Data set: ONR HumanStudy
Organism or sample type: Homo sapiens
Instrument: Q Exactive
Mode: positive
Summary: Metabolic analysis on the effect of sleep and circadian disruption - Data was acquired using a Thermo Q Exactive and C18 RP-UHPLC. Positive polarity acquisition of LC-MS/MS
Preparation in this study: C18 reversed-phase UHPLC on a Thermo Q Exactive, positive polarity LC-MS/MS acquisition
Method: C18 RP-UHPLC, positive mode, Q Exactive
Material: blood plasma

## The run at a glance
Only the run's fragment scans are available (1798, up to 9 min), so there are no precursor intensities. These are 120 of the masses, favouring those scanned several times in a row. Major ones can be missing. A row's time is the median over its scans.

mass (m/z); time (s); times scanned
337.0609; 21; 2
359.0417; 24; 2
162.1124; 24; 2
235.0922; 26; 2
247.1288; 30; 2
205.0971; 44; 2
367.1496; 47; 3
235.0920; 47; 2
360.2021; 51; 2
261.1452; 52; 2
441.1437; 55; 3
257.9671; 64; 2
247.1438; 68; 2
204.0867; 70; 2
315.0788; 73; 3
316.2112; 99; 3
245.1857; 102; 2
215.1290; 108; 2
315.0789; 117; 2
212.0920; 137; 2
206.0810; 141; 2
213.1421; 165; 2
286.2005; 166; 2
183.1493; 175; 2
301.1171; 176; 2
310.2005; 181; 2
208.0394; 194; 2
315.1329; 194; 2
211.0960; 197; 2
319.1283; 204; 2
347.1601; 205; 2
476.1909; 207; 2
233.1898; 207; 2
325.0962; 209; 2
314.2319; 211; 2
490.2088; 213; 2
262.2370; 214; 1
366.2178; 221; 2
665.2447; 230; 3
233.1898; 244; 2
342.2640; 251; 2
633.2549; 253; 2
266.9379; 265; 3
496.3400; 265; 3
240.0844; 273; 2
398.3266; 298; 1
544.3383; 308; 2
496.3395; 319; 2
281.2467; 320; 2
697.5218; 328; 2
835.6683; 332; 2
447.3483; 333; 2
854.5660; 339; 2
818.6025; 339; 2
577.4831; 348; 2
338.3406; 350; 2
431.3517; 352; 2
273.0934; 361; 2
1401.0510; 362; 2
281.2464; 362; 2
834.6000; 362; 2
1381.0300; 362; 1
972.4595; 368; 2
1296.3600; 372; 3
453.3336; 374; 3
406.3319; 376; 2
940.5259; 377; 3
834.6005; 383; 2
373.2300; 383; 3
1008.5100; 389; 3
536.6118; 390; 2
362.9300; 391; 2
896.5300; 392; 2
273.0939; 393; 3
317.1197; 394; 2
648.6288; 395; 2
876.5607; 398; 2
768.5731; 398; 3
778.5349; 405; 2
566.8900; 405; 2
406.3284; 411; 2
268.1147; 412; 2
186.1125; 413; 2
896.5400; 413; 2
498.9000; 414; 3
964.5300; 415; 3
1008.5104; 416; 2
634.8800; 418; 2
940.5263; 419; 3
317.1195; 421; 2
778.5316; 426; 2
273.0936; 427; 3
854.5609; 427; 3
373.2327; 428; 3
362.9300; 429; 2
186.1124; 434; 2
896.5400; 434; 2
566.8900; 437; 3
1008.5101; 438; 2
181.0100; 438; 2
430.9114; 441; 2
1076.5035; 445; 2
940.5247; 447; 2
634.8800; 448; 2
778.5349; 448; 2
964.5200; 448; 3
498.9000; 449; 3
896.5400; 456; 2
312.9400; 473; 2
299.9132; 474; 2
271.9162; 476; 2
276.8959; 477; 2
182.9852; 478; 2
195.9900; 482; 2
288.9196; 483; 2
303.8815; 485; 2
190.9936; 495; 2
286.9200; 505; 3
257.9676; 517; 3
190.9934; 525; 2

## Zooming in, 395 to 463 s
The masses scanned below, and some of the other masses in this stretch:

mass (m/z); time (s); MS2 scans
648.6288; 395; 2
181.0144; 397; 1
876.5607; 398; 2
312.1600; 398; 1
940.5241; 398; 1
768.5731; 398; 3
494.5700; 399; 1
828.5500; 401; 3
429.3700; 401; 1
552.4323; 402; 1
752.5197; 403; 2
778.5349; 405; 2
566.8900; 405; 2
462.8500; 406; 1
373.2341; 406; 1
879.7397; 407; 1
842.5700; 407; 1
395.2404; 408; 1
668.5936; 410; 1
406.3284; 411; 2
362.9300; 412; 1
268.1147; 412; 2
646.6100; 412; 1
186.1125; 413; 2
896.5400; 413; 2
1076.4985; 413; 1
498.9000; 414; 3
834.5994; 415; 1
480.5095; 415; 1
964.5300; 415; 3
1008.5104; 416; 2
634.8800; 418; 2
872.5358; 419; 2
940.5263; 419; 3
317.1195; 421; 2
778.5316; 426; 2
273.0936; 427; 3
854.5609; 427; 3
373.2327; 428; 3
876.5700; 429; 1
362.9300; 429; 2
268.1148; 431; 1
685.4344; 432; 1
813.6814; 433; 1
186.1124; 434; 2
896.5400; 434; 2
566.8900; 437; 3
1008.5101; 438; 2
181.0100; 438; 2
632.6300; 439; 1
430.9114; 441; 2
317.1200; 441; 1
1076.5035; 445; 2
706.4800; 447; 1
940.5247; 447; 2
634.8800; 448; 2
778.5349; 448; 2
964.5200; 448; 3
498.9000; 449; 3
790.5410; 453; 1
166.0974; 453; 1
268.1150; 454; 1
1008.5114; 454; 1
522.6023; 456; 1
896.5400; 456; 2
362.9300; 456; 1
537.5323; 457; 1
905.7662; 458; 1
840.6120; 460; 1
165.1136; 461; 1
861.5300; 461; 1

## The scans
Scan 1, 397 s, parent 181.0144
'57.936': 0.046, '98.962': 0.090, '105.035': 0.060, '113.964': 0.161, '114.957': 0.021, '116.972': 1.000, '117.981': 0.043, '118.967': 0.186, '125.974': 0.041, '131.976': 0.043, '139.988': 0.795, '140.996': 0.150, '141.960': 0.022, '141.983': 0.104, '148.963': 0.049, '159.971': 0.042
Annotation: Reads as inorganic or metal-containing ion.

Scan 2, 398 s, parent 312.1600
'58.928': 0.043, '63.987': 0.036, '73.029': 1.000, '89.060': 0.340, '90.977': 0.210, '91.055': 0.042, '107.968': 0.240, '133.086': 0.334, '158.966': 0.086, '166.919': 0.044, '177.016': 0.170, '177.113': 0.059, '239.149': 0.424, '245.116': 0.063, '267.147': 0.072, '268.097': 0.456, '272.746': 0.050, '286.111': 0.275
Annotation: Fragments with one fitting formula: 133.086 C6H13O3+, 89.060 C4H9O2+, 73.029 C3H5O2+.

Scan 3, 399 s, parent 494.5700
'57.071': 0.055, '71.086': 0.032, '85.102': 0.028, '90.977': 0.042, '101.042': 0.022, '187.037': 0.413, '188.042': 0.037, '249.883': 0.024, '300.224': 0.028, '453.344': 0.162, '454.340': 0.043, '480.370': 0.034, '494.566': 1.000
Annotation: Fragments with one fitting formula: 85.102 C6H13+, 71.086 C5H11+, 57.071 C4H9+.

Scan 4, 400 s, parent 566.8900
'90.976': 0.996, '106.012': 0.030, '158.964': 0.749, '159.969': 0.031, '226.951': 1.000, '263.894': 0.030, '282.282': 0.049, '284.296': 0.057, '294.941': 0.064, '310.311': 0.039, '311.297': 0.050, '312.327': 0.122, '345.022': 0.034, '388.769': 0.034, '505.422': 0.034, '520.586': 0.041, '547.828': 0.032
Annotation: Reads as salt cluster ion.

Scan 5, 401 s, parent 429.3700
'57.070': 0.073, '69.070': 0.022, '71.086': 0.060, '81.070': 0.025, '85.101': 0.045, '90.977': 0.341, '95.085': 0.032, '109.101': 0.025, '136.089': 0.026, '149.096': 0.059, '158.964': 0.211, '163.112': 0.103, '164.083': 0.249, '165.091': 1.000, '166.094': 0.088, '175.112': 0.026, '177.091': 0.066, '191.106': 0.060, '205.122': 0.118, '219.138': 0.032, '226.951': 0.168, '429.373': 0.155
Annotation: C29H49O2+; most likely C29H48O2 as [M+H]+. No structure assigned. Likely class: Prenol lipids.
Peak assignments:
  57.070 = C4H9+
  71.086 = C5H11+
  85.101 = C6H13+
  149.096 = C10H13O+
  163.112 = C11H15O+
  164.083 = C10H12O2+•
  165.091 = C10H13O2+
  177.091 = C11H13O2+
  191.106 = C12H15O2+
  205.122 = C13H17O2+
  429.373 = C29H49O2+ precursor
Candidates, with the chance of each:
  Cc1c(C)c2c(c(C)c1O)CCC(C)(C=CCC(C)CCCC(C)CCCC(C)C)O2 as [M+H]+ 0.13
  Cc1c(C)c2c(c(C)c1O)CCC(C)(CCCC(C)CCCC(C)CCCC(C)(C)O)O2 as [M+H-H2O]+ 0.07
  13-hydroxy-alpha-tocopherol, Cc1c(C)c2c(c(C)c1O)CCC(C)(CCCC(C)CCCC(C)CCCC(C)CO)O2 as [M+H-H2O]+ 0.04
  other 0.76

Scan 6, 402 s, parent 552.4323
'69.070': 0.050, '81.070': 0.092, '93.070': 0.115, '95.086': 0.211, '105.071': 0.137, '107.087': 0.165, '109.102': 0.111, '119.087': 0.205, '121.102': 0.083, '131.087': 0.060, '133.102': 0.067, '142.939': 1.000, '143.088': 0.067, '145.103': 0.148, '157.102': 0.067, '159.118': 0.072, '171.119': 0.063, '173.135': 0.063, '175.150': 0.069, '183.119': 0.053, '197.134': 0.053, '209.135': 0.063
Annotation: Fragments with one fitting formula: 109.102 C8H13+, 95.086 C7H11+, 93.070 C7H9+, 81.070 C6H9+, 69.070 C5H9+.

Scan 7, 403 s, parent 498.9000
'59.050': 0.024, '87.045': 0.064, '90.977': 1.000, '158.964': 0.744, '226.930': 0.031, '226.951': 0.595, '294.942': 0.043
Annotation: Reads as salt cluster ion.

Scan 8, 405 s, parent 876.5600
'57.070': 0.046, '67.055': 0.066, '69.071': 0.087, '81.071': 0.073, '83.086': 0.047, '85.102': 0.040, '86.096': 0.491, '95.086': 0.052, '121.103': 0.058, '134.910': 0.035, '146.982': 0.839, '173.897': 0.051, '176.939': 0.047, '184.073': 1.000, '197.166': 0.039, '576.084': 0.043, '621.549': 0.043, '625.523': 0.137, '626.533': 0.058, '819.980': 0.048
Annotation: Fragments with one fitting formula: 95.086 C7H11+, 86.096 C5H12N+, 81.071 C6H9+, 69.071 C5H9+, 67.055 C5H7+.

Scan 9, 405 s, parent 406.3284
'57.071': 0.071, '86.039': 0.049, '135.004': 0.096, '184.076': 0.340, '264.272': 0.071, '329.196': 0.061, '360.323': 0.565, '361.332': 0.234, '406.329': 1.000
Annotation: Losses from the precursor: CH2O2 to 360.323. Fragments with one fitting formula: 57.071 C4H9+. Formula candidates: C20H44N3O5+ 0.30.

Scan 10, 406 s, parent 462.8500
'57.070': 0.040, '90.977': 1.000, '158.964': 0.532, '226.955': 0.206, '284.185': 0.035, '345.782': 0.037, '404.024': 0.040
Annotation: Likely salt cluster ion: C4H8O10Cl2Na6K+.

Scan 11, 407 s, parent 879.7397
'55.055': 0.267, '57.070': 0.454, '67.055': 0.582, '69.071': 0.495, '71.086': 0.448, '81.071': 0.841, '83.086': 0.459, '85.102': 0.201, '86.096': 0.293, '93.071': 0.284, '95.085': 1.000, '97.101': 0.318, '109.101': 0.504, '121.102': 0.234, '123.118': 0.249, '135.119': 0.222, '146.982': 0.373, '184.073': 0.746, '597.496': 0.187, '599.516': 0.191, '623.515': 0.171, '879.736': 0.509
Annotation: Fragments with one fitting formula: 109.101 C8H13+, 97.101 C7H13+, 95.085 C7H11+, 86.096 C5H12N+, 85.102 C6H13+, 83.086 C6H11+, 81.071 C6H9+, 71.086 C5H11+, 69.071 C5H9+, 67.055 C5H7+, 57.070 C4H9+, 55.055 C4H7+.

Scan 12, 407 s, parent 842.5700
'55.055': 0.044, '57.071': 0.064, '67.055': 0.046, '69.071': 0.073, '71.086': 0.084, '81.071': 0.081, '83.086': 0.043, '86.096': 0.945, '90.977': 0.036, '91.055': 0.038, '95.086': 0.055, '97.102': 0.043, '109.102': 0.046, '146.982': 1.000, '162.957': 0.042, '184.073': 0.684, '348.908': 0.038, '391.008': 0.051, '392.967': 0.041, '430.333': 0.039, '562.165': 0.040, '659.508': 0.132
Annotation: C47H82NNaO8P+; most likely C47H82NO8P as [M+Na]+. No structure assigned. Likely class: Glycerophospholipids.
Peak assignments:
  55.055 = C4H7+
  57.071 = C4H9+
  67.055 = C5H7+
  69.071 = C5H9+
  71.086 = C5H11+
  81.071 = C6H9+
  83.086 = C6H11+
  86.096 = C5H12N+
  95.086 = C7H11+
  97.102 = C7H13+
  109.102 = C8H13+
  146.982 = C2H5NaO4P+

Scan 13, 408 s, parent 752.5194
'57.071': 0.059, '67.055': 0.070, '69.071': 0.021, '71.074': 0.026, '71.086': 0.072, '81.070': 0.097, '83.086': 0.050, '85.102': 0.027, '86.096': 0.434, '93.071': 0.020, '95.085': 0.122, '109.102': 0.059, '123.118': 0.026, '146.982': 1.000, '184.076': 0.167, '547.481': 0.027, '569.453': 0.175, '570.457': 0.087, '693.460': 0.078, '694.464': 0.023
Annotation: C40H76NNaO8P+; most likely C40H76NO8P as [M+Na]+. No structure assigned.
Peak assignments:
  57.071 = C4H9+
  67.055 = C5H7+
  71.086 = C5H11+
  81.070 = C6H9+
  83.086 = C6H11+
  86.096 = C5H12N+
  95.085 = C7H11+
  146.982 = C2H5NaO4P+
  184.076 = C12H10NO+

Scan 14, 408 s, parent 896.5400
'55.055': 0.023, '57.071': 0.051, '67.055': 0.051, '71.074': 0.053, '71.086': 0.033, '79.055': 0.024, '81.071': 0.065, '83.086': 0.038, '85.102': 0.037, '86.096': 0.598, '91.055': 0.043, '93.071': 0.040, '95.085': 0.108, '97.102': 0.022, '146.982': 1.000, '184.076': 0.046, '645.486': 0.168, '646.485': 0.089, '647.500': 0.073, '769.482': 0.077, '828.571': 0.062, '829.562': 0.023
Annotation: Fragments with one fitting formula: 95.085 C7H11+, 86.096 C5H12N+, 81.071 C6H9+, 67.055 C5H7+, 57.071 C4H9+.

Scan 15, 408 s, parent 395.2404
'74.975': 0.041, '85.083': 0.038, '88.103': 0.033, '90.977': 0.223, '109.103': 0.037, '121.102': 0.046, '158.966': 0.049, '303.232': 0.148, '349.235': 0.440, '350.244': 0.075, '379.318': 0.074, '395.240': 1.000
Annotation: Tentative composition C20H36NaO6+.
Peak assignments:
  303.232 = C20H31O2+
  349.235 = C19H34NaO4+
  395.240 = C20H36NaO6+ precursor

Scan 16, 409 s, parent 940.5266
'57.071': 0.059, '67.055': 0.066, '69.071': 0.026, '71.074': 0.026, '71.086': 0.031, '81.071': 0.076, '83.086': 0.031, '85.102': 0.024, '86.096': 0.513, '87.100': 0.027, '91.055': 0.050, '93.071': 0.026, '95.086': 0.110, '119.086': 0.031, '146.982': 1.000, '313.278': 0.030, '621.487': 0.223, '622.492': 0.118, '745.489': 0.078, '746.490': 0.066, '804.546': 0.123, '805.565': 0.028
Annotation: Fragments with one fitting formula: 95.086 C7H11+, 91.055 C7H7+, 86.096 C5H12N+, 81.071 C6H9+, 67.055 C5H7+, 57.071 C4H9+.

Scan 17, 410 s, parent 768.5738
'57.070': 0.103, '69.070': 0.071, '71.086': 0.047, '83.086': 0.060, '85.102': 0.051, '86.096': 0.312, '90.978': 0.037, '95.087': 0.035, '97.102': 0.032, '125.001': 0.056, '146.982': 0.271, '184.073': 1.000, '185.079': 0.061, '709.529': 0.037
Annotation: Fragments with one fitting formula: 86.096 C5H12N+, 85.102 C6H13+, 83.086 C6H11+, 69.070 C5H9+, 57.070 C4H9+.

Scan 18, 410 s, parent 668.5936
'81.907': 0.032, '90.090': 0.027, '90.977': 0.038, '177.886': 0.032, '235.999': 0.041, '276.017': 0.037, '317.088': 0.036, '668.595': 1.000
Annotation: Ion formula C42H79NNaO3+; adduct and structure open. This ion alone may not settle the call.

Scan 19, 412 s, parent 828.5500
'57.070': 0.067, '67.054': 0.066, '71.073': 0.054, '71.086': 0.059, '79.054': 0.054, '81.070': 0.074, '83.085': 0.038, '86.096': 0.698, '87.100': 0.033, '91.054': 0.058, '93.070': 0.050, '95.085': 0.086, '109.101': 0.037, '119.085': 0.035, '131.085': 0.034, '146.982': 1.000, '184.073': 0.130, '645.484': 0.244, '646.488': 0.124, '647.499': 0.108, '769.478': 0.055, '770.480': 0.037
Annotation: C46H80NNaO8P+; most likely C46H80NO8P as [M+Na]+. No structure assigned. Likely class: Glycerophospholipids.
Peak assignments:
  57.070 = C4H9+
  67.054 = C5H7+
  71.086 = C5H11+
  79.054 = C6H7+
  81.070 = C6H9+
  86.096 = C5H12N+
  91.054 = C7H7+
  93.070 = C7H9+
  95.085 = C7H11+
  146.982 = C2H5NaO4P+
  769.478 = C43H71NaO8P+

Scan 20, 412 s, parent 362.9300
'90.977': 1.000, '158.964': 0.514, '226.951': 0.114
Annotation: Reads as salt cluster ion.

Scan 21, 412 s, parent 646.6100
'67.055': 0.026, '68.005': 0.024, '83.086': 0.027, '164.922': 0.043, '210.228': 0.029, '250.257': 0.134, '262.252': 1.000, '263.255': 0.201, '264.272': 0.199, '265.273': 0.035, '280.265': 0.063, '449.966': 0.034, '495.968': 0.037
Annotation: C42H80NO3+; most likely C42H79NO3 as [M+H]+. No structure assigned. A better scan would help confirm this.
Peak assignments:
  262.252 = C18H32N+
  280.265 = C18H34NO+

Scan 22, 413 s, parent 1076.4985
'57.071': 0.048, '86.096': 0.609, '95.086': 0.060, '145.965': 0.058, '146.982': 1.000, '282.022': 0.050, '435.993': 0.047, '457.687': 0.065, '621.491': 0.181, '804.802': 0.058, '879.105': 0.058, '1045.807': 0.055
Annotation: Fragments with one fitting formula: 95.086 C7H11+, 86.096 C5H12N+.

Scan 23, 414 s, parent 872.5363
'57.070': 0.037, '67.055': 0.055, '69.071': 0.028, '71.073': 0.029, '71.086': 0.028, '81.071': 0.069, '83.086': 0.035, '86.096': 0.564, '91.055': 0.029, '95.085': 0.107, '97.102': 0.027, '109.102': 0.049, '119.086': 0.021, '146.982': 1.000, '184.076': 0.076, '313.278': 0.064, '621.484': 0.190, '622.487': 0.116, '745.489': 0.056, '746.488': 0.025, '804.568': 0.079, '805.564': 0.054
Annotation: Fragments with one fitting formula: 95.085 C7H11+, 86.096 C5H12N+, 81.071 C6H9+, 67.055 C5H7+.

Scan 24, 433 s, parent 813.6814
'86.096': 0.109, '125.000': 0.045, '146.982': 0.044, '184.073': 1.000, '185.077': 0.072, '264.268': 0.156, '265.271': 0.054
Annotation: C47H94N2O6P+; most likely C47H93N2O6P as [M+H]+. No structure assigned. Likely class: Sphingolipids.
Peak assignments:
  86.096 = C5H12N+
  125.000 = C2H6O4P+
  184.073 = C5H15NO4P+
  264.268 = C18H34N+

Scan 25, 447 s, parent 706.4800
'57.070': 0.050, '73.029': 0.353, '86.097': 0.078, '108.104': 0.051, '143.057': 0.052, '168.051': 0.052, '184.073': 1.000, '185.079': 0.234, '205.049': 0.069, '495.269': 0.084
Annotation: [M+H]+ of PC O-32:7, C40H68NO7P (rule-based lipid annotation).
Peak assignments:
  57.070 = C4H9+
  73.029 = C3H5O2+
  86.097 = C5H12N+
  184.073 = C5H15NO4P+
  205.049 = C11H9O4+

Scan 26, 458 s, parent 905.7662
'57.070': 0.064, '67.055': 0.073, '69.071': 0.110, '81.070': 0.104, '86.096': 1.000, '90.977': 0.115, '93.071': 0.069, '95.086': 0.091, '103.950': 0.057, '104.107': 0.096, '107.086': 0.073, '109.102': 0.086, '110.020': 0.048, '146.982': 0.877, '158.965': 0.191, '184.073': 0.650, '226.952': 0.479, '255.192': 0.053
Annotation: A weak lead: PC 43:0, C51H102NO8P, [M+NH4]+.
Peak assignments:
  57.070 = C4H9+
  67.055 = C5H7+
  69.071 = C5H9+
  81.070 = C6H9+
  86.096 = C5H12N+
  93.071 = C7H9+
  95.086 = C7H11+
  104.107 = C5H14NO+
  107.086 = C8H11+
  109.102 = C8H13+
  184.073 = C5H15NO4P+

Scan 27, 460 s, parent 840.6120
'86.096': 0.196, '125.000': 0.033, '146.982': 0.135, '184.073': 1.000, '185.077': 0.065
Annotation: Tentative composition C47H87NO9P+.
Peak assignments:
  86.096 = C5H12N+
  184.073 = C5H15NO4P+

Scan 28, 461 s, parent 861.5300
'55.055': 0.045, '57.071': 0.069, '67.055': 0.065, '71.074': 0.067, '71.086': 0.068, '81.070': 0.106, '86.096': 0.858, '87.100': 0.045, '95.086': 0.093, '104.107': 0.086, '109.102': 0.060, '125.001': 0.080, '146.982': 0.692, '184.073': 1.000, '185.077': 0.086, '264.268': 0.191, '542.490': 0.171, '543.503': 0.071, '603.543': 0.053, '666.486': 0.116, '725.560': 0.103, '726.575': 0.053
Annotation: Fragments with one fitting formula: 104.107 C5H14NO+, 95.086 C7H11+, 86.096 C5H12N+, 81.070 C6H9+, 71.086 C5H11+, 67.055 C5H7+, 57.071 C4H9+.

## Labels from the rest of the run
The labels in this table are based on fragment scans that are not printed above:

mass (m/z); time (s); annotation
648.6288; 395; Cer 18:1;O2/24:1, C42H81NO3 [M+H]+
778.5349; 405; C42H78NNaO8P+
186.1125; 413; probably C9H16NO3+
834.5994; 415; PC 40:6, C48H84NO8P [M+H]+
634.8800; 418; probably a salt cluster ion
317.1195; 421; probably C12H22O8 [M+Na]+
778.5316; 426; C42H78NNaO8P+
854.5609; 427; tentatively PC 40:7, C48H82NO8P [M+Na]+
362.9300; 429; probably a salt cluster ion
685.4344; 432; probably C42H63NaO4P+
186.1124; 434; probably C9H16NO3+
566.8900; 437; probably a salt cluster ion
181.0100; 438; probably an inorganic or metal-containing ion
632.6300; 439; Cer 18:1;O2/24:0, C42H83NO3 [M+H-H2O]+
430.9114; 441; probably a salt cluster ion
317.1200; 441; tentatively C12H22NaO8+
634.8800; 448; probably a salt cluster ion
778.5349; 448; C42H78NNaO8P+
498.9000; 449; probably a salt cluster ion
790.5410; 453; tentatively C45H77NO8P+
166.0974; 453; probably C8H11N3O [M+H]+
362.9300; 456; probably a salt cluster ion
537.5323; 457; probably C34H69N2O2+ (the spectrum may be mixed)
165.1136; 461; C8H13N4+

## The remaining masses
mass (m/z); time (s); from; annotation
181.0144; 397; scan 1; probably an inorganic or metal-containing ion
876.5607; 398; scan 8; unassigned
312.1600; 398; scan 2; unassigned
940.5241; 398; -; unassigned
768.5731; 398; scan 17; unassigned
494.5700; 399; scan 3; unassigned
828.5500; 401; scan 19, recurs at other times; probably C46H80NO8P [M+Na]+ (perhaps background, or a peak's tail)
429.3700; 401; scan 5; probably C29H48O2 [M+H]+
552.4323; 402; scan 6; unassigned
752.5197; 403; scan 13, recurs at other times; probably C40H76NO8P [M+Na]+ (perhaps background, or a peak's tail)
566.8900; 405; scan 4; probably a salt cluster ion
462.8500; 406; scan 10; probably a salt cluster ion
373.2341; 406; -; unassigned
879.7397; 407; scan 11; unassigned
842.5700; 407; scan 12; probably C47H82NO8P [M+Na]+
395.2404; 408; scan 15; tentatively C20H36NaO6+
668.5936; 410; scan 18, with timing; probably [M+Na]+ of the molecule that gives 646.6100 (C42H79NO3)
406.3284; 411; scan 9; unassigned
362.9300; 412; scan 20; probably a salt cluster ion
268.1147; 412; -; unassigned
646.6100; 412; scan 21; probably C42H79NO3 [M+H]+
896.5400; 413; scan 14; unassigned
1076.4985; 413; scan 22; unassigned
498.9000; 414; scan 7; probably a salt cluster ion
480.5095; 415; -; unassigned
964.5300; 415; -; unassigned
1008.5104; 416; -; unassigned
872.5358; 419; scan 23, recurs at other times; unassigned (perhaps background, or a peak's tail)
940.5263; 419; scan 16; unassigned
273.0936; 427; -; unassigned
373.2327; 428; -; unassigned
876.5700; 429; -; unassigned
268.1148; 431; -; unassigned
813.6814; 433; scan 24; probably C47H93N2O6P [M+H]+
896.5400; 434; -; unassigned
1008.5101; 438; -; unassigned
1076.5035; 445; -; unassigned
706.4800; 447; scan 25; PC O-32:7, C40H68NO7P [M+H]+
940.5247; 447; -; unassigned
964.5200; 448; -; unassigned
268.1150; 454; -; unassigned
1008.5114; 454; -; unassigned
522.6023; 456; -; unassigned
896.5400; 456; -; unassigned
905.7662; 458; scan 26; tentatively PC 43:0, C51H102NO8P [M+NH4]+
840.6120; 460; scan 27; tentatively C47H87NO9P+
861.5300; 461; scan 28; unassigned

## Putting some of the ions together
- At 412 s, 2 masses probably come from one molecule, C42H79NO3: 646.6100 [M+H]+ and 668.5936 [M+Na]+.